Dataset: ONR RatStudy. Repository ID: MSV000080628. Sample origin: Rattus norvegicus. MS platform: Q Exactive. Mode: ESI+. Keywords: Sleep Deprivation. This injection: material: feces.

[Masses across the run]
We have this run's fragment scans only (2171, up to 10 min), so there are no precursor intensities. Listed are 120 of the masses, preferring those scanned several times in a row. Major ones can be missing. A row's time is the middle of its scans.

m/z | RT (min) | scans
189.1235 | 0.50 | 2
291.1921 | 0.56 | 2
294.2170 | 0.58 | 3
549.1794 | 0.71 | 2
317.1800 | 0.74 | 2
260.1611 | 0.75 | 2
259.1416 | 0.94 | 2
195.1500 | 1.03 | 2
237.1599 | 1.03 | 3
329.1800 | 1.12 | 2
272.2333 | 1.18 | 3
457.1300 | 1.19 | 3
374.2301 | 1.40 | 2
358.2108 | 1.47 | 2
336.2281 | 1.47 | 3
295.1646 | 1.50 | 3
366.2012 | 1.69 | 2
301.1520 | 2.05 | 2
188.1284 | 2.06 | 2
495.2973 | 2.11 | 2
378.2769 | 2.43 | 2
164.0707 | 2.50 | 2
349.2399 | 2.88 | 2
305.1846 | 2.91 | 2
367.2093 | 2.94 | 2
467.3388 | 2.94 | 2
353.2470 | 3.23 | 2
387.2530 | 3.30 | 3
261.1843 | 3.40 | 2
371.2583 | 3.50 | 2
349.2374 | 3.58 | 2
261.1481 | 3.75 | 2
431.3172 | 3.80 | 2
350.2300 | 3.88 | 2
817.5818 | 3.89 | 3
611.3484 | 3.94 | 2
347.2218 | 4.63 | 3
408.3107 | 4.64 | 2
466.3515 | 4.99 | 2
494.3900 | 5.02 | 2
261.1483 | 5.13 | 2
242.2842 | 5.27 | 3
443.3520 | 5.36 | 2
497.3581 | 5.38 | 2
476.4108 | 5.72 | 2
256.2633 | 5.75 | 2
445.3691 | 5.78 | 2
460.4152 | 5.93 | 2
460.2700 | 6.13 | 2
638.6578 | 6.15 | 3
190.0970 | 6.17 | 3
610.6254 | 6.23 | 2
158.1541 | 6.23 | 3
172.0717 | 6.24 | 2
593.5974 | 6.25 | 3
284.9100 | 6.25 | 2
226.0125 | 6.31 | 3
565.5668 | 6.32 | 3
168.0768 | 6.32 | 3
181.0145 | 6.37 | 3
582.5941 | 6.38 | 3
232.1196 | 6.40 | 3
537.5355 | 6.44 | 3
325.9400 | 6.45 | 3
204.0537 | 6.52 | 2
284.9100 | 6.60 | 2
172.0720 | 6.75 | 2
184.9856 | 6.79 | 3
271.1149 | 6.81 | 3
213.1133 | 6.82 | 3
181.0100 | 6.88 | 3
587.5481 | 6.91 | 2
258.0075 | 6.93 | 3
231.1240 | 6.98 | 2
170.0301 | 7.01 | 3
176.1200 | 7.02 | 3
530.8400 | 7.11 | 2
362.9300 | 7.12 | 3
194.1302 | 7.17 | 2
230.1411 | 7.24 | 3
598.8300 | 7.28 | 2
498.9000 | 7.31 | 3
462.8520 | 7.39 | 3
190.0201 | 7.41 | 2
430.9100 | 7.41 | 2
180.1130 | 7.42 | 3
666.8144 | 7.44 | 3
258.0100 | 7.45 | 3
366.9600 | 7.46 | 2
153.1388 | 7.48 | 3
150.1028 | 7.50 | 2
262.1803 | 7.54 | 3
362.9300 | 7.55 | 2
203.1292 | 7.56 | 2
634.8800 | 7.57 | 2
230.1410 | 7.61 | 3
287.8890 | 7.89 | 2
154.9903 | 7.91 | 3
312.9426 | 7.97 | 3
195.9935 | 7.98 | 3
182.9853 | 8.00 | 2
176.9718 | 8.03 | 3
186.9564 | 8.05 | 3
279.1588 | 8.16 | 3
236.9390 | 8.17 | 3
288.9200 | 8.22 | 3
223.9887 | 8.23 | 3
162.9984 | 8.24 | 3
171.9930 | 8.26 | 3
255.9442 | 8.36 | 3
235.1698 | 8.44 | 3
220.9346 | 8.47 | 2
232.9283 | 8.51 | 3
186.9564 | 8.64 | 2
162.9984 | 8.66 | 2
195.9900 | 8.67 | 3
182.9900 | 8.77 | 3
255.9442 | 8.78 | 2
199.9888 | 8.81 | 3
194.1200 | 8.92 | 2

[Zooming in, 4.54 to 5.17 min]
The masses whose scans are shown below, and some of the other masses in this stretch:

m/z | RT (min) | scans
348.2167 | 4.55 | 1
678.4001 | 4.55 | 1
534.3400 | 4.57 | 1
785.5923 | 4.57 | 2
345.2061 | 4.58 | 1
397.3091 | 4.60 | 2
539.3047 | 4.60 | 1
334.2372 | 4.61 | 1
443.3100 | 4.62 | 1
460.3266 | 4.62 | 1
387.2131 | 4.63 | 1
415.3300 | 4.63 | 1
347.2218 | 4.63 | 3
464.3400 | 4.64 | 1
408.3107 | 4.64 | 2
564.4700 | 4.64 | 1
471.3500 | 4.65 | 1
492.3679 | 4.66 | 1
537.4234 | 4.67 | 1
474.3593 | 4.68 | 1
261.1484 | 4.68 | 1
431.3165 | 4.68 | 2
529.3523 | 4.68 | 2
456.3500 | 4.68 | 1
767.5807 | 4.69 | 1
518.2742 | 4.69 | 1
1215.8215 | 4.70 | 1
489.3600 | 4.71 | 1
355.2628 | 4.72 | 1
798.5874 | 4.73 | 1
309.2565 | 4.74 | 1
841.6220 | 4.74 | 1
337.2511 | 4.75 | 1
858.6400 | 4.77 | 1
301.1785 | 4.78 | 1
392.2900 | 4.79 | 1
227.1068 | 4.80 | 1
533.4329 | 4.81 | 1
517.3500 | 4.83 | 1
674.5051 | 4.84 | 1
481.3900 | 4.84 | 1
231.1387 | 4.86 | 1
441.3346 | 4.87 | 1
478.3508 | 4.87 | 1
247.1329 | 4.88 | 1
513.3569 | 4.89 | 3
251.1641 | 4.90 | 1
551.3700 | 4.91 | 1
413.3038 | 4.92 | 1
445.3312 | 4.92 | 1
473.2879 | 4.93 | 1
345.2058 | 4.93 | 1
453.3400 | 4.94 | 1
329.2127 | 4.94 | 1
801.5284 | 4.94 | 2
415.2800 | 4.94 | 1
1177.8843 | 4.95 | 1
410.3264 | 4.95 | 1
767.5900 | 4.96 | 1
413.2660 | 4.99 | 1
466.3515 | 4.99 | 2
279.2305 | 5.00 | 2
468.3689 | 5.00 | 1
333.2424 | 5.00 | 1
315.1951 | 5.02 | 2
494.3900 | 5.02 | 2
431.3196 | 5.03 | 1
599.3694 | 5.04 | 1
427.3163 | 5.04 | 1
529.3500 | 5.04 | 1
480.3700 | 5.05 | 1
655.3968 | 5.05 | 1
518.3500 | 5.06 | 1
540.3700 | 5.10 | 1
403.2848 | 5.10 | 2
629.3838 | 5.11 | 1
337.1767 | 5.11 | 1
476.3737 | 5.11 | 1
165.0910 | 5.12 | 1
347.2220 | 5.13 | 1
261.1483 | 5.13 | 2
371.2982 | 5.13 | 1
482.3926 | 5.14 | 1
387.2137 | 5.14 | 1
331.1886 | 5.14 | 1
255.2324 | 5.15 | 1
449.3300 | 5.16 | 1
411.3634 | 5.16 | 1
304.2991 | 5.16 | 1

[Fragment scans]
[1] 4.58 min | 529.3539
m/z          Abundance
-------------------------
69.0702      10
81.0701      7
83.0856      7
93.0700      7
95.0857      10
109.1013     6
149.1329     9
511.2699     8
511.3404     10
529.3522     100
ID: Best ion formula, uncertain: C32H49O6+. Estimated probability 0.53.
Peak assignments:
69.0702 C5H9+
81.0701 C6H9+
83.0856 C6H11+
93.0700 C7H9+
95.0857 C7H11+
109.1013 C8H13+
149.1329 C11H17+
511.3404 C32H47O5+ loss of H2O
529.3522 precursor

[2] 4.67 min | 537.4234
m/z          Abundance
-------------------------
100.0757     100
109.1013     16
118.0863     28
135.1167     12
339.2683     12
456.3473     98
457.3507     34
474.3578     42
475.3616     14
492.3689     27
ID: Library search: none. Formula: undetermined. Small ions: 135.1167 C10H15+, 118.0863 C5H12NO2+, 109.1013 C8H13+.

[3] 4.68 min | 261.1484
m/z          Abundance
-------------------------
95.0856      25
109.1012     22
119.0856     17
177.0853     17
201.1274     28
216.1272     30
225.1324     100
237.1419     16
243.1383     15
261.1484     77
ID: Ion C16H21O3+, likely [M+H]+ of C16H20O3; structure open.

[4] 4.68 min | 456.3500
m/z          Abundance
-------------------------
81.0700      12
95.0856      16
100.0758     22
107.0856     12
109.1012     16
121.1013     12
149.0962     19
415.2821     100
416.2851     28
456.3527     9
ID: Best ion formula, uncertain: C29H46NO3+. This ion alone may not settle the call. Some main peaks are unassigned, so the spectrum may be mixed.

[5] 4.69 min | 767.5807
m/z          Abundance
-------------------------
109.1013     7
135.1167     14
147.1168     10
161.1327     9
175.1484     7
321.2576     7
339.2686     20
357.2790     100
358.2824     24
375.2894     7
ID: [M+H]+ of C48H78O7; a weak lead is CC(CCC(=O)OC1CCC2(C)C(CCC3C2CC(O)C2(C)C(C(C)CCC(=O)O)CCC32)C1)C1CCC2C3CCC4CC(O)CCC4(C)C3CC(O)C12C or something close to it. Estimated probability 0.51.
Peak assignments:
109.1013 C8H13+
135.1167 C10H15+
147.1168 C11H15+
161.1327 C12H17+
175.1484 C13H19+
321.2576 C24H33+
339.2686 C24H35O+
357.2790 C24H37O2+
375.2894 C24H39O3+

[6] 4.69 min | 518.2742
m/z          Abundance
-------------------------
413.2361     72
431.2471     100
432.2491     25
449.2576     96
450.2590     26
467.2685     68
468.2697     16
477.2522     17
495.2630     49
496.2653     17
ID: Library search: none. Formula: undetermined.

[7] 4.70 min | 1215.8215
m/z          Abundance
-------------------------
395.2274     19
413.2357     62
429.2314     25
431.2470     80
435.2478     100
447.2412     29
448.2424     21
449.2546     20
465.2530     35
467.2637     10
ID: Ion C60H120NaO22+, likely [2M+Na]+ of C30H60O11; structure open. Estimated probability 0.82. Likely class: Organooxygen compounds. This ion alone may not settle the call.
Peak assignments:
395.2274 C18H35O9+
429.2314 C18H37O11+
431.2470 C18H39O11+
447.2412 C18H39O12+
449.2546 C25H37O7+

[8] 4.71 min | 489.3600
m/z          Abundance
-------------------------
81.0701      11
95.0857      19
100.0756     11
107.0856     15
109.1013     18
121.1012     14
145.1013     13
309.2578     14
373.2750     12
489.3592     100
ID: Composition C30H49O5+; not identified further. Estimated probability 0.99.
Peak assignments:
81.0701 C6H9+
95.0857 C7H11+
107.0856 C8H11+
109.1013 C8H13+
121.1012 C9H13+
145.1013 C11H13+
309.2578 C23H33+ loss of C7H16O5
373.2750 C24H37O3+ loss of C6H12O2
489.3592 precursor

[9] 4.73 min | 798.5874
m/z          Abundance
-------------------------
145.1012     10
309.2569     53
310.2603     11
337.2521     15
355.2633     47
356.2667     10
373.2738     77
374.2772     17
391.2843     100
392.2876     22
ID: [2M+NH4]+ of C24H38O4; probably 12-Ketolithocholic acid, CC(CCC(=O)O)C1CCC2C3CCC4CC(O)CCC4(C)C3CC(=O)C12C or a near isomer. This ion alone may not settle the call. Estimated probability 0.78.
Peak assignments:
145.1012 C11H13+
309.2569 C23H33+
337.2521 C24H33O+
355.2633 C24H35O2+
373.2738 C24H37O3+
391.2843 C24H39O4+

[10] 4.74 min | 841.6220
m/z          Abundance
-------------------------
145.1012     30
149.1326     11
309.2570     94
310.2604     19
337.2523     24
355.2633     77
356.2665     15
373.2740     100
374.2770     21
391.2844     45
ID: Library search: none. Formula: undetermined. Small ions: 149.1326 C11H17+, 145.1012 C11H13+.

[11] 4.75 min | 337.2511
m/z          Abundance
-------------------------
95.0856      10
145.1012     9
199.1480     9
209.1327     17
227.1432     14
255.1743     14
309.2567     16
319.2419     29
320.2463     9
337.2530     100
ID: Composition C24H33O+; not identified further. Estimated probability 0.90.
Peak assignments:
95.0856 C7H11+
145.1012 C11H13+ loss of C13H20O
199.1480 C15H19+ loss of C9H14O
209.1327 C16H17+ loss of C8H16O
227.1432 C16H19O+ loss of C8H14
255.1743 C18H23O+ loss of C6H10
309.2567 C23H33+ loss of CO
319.2419 C24H31+ loss of H2O
337.2530 precursor

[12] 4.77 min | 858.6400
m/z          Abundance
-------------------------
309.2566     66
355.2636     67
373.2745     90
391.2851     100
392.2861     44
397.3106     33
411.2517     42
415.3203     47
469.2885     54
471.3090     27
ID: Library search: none. Formula: undetermined.

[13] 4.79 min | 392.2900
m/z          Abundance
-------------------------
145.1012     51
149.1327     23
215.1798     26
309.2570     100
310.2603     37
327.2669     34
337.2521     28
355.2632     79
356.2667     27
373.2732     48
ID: [M+H]+ of C24H38O4; probably 12-Ketolithocholic acid, CC(CCC(=O)O)C1CCC2C3CCC4CC(O)CCC4(C)C3CC(=O)C12C or a near isomer. Estimated probability 0.77. Likely class: Steroids and steroid derivatives. The selected precursor is its M+1 isotope peak.

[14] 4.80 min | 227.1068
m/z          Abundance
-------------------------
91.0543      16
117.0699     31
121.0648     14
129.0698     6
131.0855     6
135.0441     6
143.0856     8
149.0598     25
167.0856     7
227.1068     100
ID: [M+H]+ of C15H14O2; best candidate, uncertain: Pinosylvin methyl ether, COc1cc(O)cc(C=Cc2ccccc2)c1. Estimated probability 0.65. Likely class: Stilbenes.
Peak assignments:
91.0543 C7H7+ loss of C8H8O2
117.0699 C9H9+ loss of C6H6O2
121.0648 C8H9O+ loss of C7H6O
129.0698 C10H9+ loss of C5H6O2
131.0855 C10H11+ loss of C5H4O2
135.0441 C8H7O2+ loss of C7H8
143.0856 C11H11+ loss of C4H4O2
149.0598 C9H9O2+ loss of C6H6
167.0856 C13H11+ loss of C2H4O2
227.1068 precursor
Structure candidates for C15H14O2 [M+H]+, most likely first:
Pinosylvin methyl ether, COc1cc(O)cc(C=Cc2ccccc2)c1: 65%
C=C1C(OC)=CC(=O)C1C=Cc1ccccc1: 4%
5-methoxy-2-[(E)-2-phenylethenyl]phenol, COc1ccc(C=Cc2ccccc2)c(O)c1: 3%
other: 28%

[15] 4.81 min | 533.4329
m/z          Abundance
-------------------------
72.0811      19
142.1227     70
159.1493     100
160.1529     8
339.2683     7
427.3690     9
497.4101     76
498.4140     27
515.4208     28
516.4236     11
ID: Ion C32H57N2O4+, likely [M+H]+ of C32H56N2O4; structure open. Estimated probability 0.87.
Peak assignments:
72.0811 C4H10N+
142.1227 C8H16NO+
159.1493 C8H19N2O+
427.3690 C28H47N2O+ loss of C4H10O3
497.4101 C32H53N2O2+ loss of 2 H2O
515.4208 C32H55N2O3+ loss of H2O
Structure candidates for C32H56N2O4 [M+H]+, most likely first:
CCC(=O)NCCCCCNC(=O)CCC(C)C1CCC2C3CCC4CC(O)CCC4(C)C3CC(O)C12C (in silico): 18%
other: 82%

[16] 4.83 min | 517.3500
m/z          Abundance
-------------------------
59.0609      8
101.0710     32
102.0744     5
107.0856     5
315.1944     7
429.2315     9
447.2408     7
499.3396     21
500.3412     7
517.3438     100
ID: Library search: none. Ranked ion formulas (unconfirmed): C27H45N6O4+, score 0.15. Losses from the precursor: H2O to 499.3396. Small ions: 107.0856 C8H11+, 101.0710 C4H9N2O+, 59.0609 C2H7N2+.

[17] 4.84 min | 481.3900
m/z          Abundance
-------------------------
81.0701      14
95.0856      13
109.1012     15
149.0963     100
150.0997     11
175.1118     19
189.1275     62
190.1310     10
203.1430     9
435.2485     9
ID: Best ion formula, uncertain: C29H53O5+. This ion alone may not settle the call. Estimated probability 0.59.
Peak assignments:
81.0701 C6H9+
95.0856 C7H11+
109.1012 C8H13+
149.0963 C10H13O+
175.1118 C12H15O+
189.1275 C13H17O+
203.1430 C14H19O+

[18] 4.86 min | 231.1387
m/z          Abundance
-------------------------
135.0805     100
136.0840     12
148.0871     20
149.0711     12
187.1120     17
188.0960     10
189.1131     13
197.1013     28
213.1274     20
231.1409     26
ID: Composition C15H19O2+; not identified further. Estimated probability 1.00.
Peak assignments:
135.0805 C9H11O+ loss of C6H8O
187.1120 C13H15O+ loss of C2H4O
213.1274 C15H17O+ loss of H2O

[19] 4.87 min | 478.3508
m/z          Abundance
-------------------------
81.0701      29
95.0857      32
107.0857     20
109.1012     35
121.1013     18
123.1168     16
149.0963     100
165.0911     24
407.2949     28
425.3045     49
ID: Ion C28H48NO5+, likely [M+NH4]+ of C28H44O5; structure open. Estimated probability 0.74.
Peak assignments:
81.0701 C6H9+
95.0857 C7H11+
107.0857 C8H11+
109.1012 C8H13+
121.1013 C9H13+
123.1168 C9H15+
149.0963 C10H13O+
165.0911 C10H13O2+
407.2949 C28H39O2+
425.3045 C28H41O3+ loss of 2 H2O + NH3

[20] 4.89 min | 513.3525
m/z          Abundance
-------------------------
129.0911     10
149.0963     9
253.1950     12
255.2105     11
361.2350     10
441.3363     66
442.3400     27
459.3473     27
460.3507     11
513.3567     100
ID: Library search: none. Formula: undetermined.

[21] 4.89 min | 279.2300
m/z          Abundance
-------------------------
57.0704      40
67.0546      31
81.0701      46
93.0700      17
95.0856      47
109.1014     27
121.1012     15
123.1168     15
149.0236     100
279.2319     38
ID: Composition C18H31O2+; not identified further. Estimated probability 1.00.
Peak assignments:
57.0704 C4H9+
67.0546 C5H7+
81.0701 C6H9+ loss of C12H22O2
93.0700 C7H9+ loss of C11H22O2
95.0856 C7H11+ loss of C11H20O2
109.1014 C8H13+ loss of C10H18O2
121.1012 C9H13+ loss of C9H18O2
123.1168 C9H15+ loss of C9H16O2
279.2319 precursor

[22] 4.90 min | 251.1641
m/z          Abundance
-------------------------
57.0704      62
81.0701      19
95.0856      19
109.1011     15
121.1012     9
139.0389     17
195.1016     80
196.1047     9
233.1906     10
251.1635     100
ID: Ion C15H23O3+, likely [M+H]+ of C15H22O3; structure open. Estimated probability 0.98.
Peak assignments:
57.0704 C4H9+ loss of C11H14O3
81.0701 C6H9+ loss of C9H14O3
95.0856 C7H11+ loss of C8H12O3
109.1011 C8H13+ loss of C7H10O3
121.1012 C9H13+ loss of C6H10O3
139.0389 C7H7O3+ loss of C8H16
195.1016 C11H15O3+ loss of C4H8
251.1635 precursor
Structure candidates for C15H22O3 [M+H]+, most likely first:
3,5-Di-Tert-Butyl-4-Hydroxybenzoic Acid, CC(C)(C)c1cc(C(=O)O)cc(C(C)(C)C)c1O: 15%
other: 85%

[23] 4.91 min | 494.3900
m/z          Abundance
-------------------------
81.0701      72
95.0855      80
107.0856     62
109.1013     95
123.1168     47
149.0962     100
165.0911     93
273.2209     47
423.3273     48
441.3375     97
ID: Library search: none. Formula: undetermined. Small ions: 123.1168 C9H15+, 109.1013 C8H13+, 107.0856 C8H11+, 95.0855 C7H11+, 81.0701 C6H9+.

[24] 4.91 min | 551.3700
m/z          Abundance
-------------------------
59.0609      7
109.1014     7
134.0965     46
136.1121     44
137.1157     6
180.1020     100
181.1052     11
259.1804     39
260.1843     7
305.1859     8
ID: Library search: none. Ranked ion formulas (unconfirmed): C30H51N2O7+, score 0.26. Small ions: 136.1121 C9H14N+, 134.0965 C9H12N+, 109.1014 C8H13+, 59.0609 C2H7N2+.

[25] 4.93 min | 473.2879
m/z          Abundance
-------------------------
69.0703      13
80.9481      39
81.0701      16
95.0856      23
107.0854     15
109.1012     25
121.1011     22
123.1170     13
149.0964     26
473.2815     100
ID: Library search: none. Formula: undetermined. Small ions: 123.1170 C9H15+, 121.1011 C9H13+, 109.1012 C8H13+, 107.0854 C8H11+, 95.0856 C7H11+, 81.0701 C6H9+, 69.0703 C5H9+.

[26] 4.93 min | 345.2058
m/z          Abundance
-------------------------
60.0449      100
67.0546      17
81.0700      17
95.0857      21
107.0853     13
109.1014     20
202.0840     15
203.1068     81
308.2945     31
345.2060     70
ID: Ion C21H29O4+, likely [M+H]+ of C21H28O4; structure open. Estimated probability 0.90. Likely class: Prenol lipids.
Peak assignments:
67.0546 C5H7+
81.0700 C6H9+
95.0857 C7H11+
107.0853 C8H11+
109.1014 C8H13+
203.1068 C13H15O2+ loss of C8H14O2
345.2060 precursor

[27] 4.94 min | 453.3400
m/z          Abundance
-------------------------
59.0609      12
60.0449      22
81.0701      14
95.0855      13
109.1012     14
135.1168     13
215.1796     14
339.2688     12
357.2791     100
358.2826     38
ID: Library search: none. Formula: undetermined. Small ions: 135.1168 C10H15+, 109.1012 C8H13+, 95.0855 C7H11+, 81.0701 C6H9+, 60.0449 C2H6NO+, 59.0609 C2H7N2+.

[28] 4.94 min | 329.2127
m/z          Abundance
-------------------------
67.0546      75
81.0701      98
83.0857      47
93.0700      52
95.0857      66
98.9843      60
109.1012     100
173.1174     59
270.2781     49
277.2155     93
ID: Best ion formula, uncertain: C21H29O3+. A better scan would help confirm this. Estimated probability 0.76.
Peak assignments:
67.0546 C5H7+
81.0701 C6H9+
83.0857 C6H11+
93.0700 C7H9+
95.0857 C7H11+
109.1012 C8H13+
173.1174 C9H17O3+ loss of C12H12

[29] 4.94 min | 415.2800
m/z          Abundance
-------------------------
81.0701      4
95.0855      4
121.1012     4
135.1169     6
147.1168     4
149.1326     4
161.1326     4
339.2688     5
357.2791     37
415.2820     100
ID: [M+Na]+ of C24H40O4; probably ChenoDeoxyCholic acid, CC(CCC(=O)O)C1CCC2C3C(O)CC4CC(O)CCC4(C)C3CCC12C or a near isomer. Estimated probability 0.85.
Peak assignments:
81.0701 C6H9+
95.0855 C7H11+
121.1012 C9H13+
135.1169 C10H15+
147.1168 C11H15+
149.1326 C11H17+
161.1326 C12H17+
339.2688 C24H35O+
357.2791 C24H37O2+
415.2820 precursor

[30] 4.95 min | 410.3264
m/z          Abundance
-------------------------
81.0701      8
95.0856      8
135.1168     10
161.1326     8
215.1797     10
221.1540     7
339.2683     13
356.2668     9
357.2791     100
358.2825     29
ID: Elutes with scan 29, and together they fit one molecule, C24H40O4, as [M+Na]+ there and [M+NH4]+ here. Without that clue: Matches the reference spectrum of Deoxycholic acid. Formula C24H40O4, ion [M+NH4]+, structure CC(CCC(=O)O)C1CCC2C3CCC4CC(O)CCC4(C)C3CC(O)C12C. The isomer ChenoDeoxyCholic acid (CC(CCC(=O)O)C1CCC2C3C(O)CC4CC(O)CCC4(C)C3CCC12C) fits about as well.
Peak assignments:
81.0701 C6H9+
95.0856 C7H11+
135.1168 C10H15+
161.1326 C12H17+
215.1797 C16H23+
221.1540 C14H21O2+ loss of C10H23NO2
339.2683 C24H35O+
357.2791 C24H37O2+ loss of 2 H2O + NH3

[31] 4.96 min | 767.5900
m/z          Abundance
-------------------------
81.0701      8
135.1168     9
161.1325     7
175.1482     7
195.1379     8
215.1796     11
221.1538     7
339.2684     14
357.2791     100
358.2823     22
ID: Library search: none. Formula: undetermined. Small ions: 161.1325 C12H17+, 135.1168 C10H15+, 81.0701 C6H9+.

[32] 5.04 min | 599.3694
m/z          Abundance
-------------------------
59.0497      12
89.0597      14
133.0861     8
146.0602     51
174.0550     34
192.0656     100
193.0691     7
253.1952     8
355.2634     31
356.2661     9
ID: Best ion formula, uncertain: C34H51N2O7+. Estimated probability 0.56.
Peak assignments:
59.0497 C3H7O+
146.0602 C9H8NO+
174.0550 C10H8NO2+
192.0656 C10H10NO3+
253.1952 C19H25+
355.2634 C24H35O2+
Structure candidates for C34H47NO7 [M+NH4]+, most likely first:
CC(CCC(=O)O)C1CCC2C3C(O)CC4CC(OC(=O)CC5C(=O)Nc6ccccc65)CCC4(C)C3CC(O)C12C (in silico): 17%
other: 83%

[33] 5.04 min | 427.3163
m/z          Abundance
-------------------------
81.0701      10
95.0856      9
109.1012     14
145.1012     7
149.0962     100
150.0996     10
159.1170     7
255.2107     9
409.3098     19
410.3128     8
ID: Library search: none. Ranked ion formulas (unconfirmed): C23H43N2O5+, score 0.27; C26H44NaO3+, score 0.12. Small ions: 159.1170 C12H15+, 145.1012 C11H13+, 109.1012 C8H13+, 95.0856 C7H11+, 81.0701 C6H9+.

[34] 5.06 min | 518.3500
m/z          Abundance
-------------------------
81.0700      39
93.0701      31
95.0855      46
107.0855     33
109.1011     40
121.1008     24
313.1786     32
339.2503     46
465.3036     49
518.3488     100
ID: Best ion formula, uncertain: C30H48NO6+. The call may need more than this one scan. Estimated probability 0.62.
Peak assignments:
81.0700 C6H9+
93.0701 C7H9+
95.0855 C7H11+
107.0855 C8H11+
109.1011 C8H13+
121.1008 C9H13+
313.1786 C20H25O3+
518.3488 precursor

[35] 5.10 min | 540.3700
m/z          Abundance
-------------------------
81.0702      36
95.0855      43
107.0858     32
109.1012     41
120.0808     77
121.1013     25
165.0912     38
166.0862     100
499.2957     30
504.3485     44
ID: Ion C33H50NO5+, likely [M+H]+ of C33H49NO5; structure open. Estimated probability 0.77.
Peak assignments:
81.0702 C6H9+
95.0855 C7H11+
107.0858 C8H11+
109.1012 C8H13+
120.0808 C8H10N+
121.1013 C9H13+
165.0912 C10H13O2+
166.0862 C9H12NO2+
504.3485 C33H46NO3+ loss of 2 H2O
Structure candidates for C33H49NO5 [M+H]+, most likely first:
Phenylalanine conjugated chenodeoxycholic acid, CC(CCC(=O)NC(Cc1ccccc1)C(=O)O)C1CCC2C3C(O)CC4CC(O)CCC4(C)C3CCC12C: 10%
Phe-DCA, CC(CCC(=O)NC(Cc1ccccc1)C(=O)O)C1CCC2C3CCC4CC(O)CCC4(C)C3CC(O)C12C: 7%
other: 83%

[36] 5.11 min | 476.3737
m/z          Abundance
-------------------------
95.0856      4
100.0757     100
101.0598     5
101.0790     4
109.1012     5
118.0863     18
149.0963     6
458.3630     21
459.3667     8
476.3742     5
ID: Composition C29H50NO4+; not identified further. Estimated probability 1.00. Likely class: Steroids and steroid derivatives.
Peak assignments:
95.0856 C7H11+
100.0757 C5H10NO+
101.0598 C5H9O2+
109.1012 C8H13+
118.0863 C5H12NO2+
149.0963 C10H13O+
458.3630 C29H48NO3+ loss of H2O
476.3742 precursor

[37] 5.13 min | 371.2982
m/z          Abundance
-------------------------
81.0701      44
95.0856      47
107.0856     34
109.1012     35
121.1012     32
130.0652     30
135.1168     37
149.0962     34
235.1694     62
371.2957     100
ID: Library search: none. Formula: undetermined. Small ions: 135.1168 C10H15+, 130.0652 C9H8N+, 121.1012 C9H13+, 109.1012 C8H13+, 107.0856 C8H11+, 95.0856 C7H11+, 81.0701 C6H9+.

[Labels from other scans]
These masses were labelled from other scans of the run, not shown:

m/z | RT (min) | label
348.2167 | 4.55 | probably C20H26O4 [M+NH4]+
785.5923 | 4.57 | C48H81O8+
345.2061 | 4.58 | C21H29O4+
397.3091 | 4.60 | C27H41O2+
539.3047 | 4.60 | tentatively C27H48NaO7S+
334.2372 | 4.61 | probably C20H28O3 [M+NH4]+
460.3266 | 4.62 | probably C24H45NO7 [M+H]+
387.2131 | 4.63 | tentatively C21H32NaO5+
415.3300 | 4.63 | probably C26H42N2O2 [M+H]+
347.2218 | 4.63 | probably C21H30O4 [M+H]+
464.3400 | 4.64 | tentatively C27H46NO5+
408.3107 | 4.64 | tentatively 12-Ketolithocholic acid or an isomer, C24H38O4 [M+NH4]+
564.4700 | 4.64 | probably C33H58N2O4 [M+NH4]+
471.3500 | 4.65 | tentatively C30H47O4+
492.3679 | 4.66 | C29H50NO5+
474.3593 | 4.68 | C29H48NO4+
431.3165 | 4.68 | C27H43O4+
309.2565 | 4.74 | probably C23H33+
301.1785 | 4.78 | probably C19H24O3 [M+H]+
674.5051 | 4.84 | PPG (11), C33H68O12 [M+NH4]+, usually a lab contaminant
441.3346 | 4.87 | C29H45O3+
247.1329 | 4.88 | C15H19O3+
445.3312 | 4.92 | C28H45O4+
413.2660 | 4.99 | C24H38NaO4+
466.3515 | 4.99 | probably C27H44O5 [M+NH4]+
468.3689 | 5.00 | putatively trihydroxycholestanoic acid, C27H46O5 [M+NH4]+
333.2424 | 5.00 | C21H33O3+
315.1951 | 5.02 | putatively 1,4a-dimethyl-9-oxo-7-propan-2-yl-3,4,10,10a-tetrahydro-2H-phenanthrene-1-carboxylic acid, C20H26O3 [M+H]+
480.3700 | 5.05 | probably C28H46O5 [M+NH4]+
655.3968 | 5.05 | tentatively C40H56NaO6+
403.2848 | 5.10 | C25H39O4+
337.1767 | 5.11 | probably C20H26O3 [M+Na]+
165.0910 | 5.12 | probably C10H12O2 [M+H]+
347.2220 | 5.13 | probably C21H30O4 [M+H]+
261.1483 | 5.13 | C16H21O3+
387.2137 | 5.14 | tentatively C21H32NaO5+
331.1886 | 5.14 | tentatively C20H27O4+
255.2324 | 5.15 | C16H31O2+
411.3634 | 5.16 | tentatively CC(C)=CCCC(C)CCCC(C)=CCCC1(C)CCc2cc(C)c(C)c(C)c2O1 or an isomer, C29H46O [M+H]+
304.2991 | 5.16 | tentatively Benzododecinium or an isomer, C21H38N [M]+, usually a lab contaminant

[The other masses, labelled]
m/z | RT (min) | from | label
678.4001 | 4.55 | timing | probably [2M+NH4]+ of the molecule that gives 348.2167 (C20H26O4)
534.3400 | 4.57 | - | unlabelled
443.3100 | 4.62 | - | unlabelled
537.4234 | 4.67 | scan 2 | unlabelled
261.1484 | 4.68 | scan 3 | probably C16H20O3 [M+H]+
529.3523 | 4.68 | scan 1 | tentatively C32H49O6+
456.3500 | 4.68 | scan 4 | tentatively C29H46NO3+ (the spectrum may be mixed)
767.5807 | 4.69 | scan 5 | tentatively CC(CCC(=O)OC1CCC2(C)C(CCC3C2CC(O)C2(C)C(C(C)CCC(=O)O)CCC32)C1)C1CCC2C3CCC4CC(O)CCC4(C)C3CC(O)C12C or an isomer, C48H78O7 [M+H]+
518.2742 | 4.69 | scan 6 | unlabelled
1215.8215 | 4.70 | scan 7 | probably C30H60O11 [2M+Na]+
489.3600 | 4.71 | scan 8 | C30H49O5+
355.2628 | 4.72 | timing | probably [M+H-2H2O]+ of the molecule that gives 798.5874 (likely 12-Ketolithocholic acid or an isomer)
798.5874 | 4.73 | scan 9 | likely 12-Ketolithocholic acid or an isomer, C24H38O4 [2M+NH4]+
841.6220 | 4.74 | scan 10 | unlabelled
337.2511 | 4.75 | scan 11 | C24H33O+
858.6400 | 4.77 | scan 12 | unlabelled
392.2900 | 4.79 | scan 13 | perhaps an isotope peak of C24H39O4+
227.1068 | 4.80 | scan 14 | tentatively Pinosylvin methyl ether, C15H14O2 [M+H]+
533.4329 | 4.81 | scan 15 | probably C32H56N2O4 [M+H]+
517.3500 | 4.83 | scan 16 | unlabelled
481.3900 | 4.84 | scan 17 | tentatively C29H53O5+
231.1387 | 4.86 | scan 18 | C15H19O2+
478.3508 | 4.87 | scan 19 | probably C28H44O5 [M+NH4]+
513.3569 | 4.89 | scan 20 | unlabelled
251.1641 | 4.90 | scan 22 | probably C15H22O3 [M+H]+
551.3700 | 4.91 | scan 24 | unlabelled
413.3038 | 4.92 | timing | probably [M+H-2H2O]+ of the molecule that gives 466.3515 (C27H44O5)
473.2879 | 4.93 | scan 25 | unlabelled
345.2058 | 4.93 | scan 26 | probably C21H28O4 [M+H]+
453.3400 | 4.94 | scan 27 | unlabelled
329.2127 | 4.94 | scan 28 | tentatively C21H29O3+
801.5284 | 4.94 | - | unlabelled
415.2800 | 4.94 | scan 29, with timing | likely ChenoDeoxyCholic acid or an isomer, C24H40O4 [M+Na]+, though it may just be [M+Na]+ of the molecule that gives 410.3264 (putatively Deoxycholic acid or an isomer)
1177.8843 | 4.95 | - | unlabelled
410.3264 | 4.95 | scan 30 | putatively Deoxycholic acid or an isomer, C24H40O4 [M+NH4]+
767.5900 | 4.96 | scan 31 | unlabelled
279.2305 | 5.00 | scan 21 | C18H31O2+
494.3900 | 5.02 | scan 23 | unlabelled
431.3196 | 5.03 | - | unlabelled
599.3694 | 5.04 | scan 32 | tentatively C34H51N2O7+
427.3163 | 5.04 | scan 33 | unlabelled
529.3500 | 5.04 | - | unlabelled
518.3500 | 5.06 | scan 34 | tentatively C30H48NO6+
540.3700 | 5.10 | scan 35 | probably C33H49NO5 [M+H]+
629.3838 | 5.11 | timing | probably [2M+H]+ of the molecule that gives 337.1767 (C20H26O3)
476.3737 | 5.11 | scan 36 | C29H50NO4+
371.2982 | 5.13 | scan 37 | unlabelled
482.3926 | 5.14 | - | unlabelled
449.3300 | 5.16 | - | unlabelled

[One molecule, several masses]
- At 4.55 min, 2 masses probably come from one molecule, C20H26O4: 348.2167 [M+NH4]+ and 678.4001 [2M+NH4]+.
- At 4.73 min, 2 masses probably come from one molecule, likely 12-Ketolithocholic acid or an isomer (C24H38O4): 798.5874 [2M+NH4]+ and 355.2628 [M+H-2H2O]+.
- At 4.99 min, 2 masses probably come from one molecule, C27H44O5: 466.3515 [M+NH4]+ and 413.3038 [M+H-2H2O]+.
- At 5.11 min, 2 masses probably come from one molecule, C20H26O3: 337.1767 [M+Na]+ and 629.3838 [2M+H]+.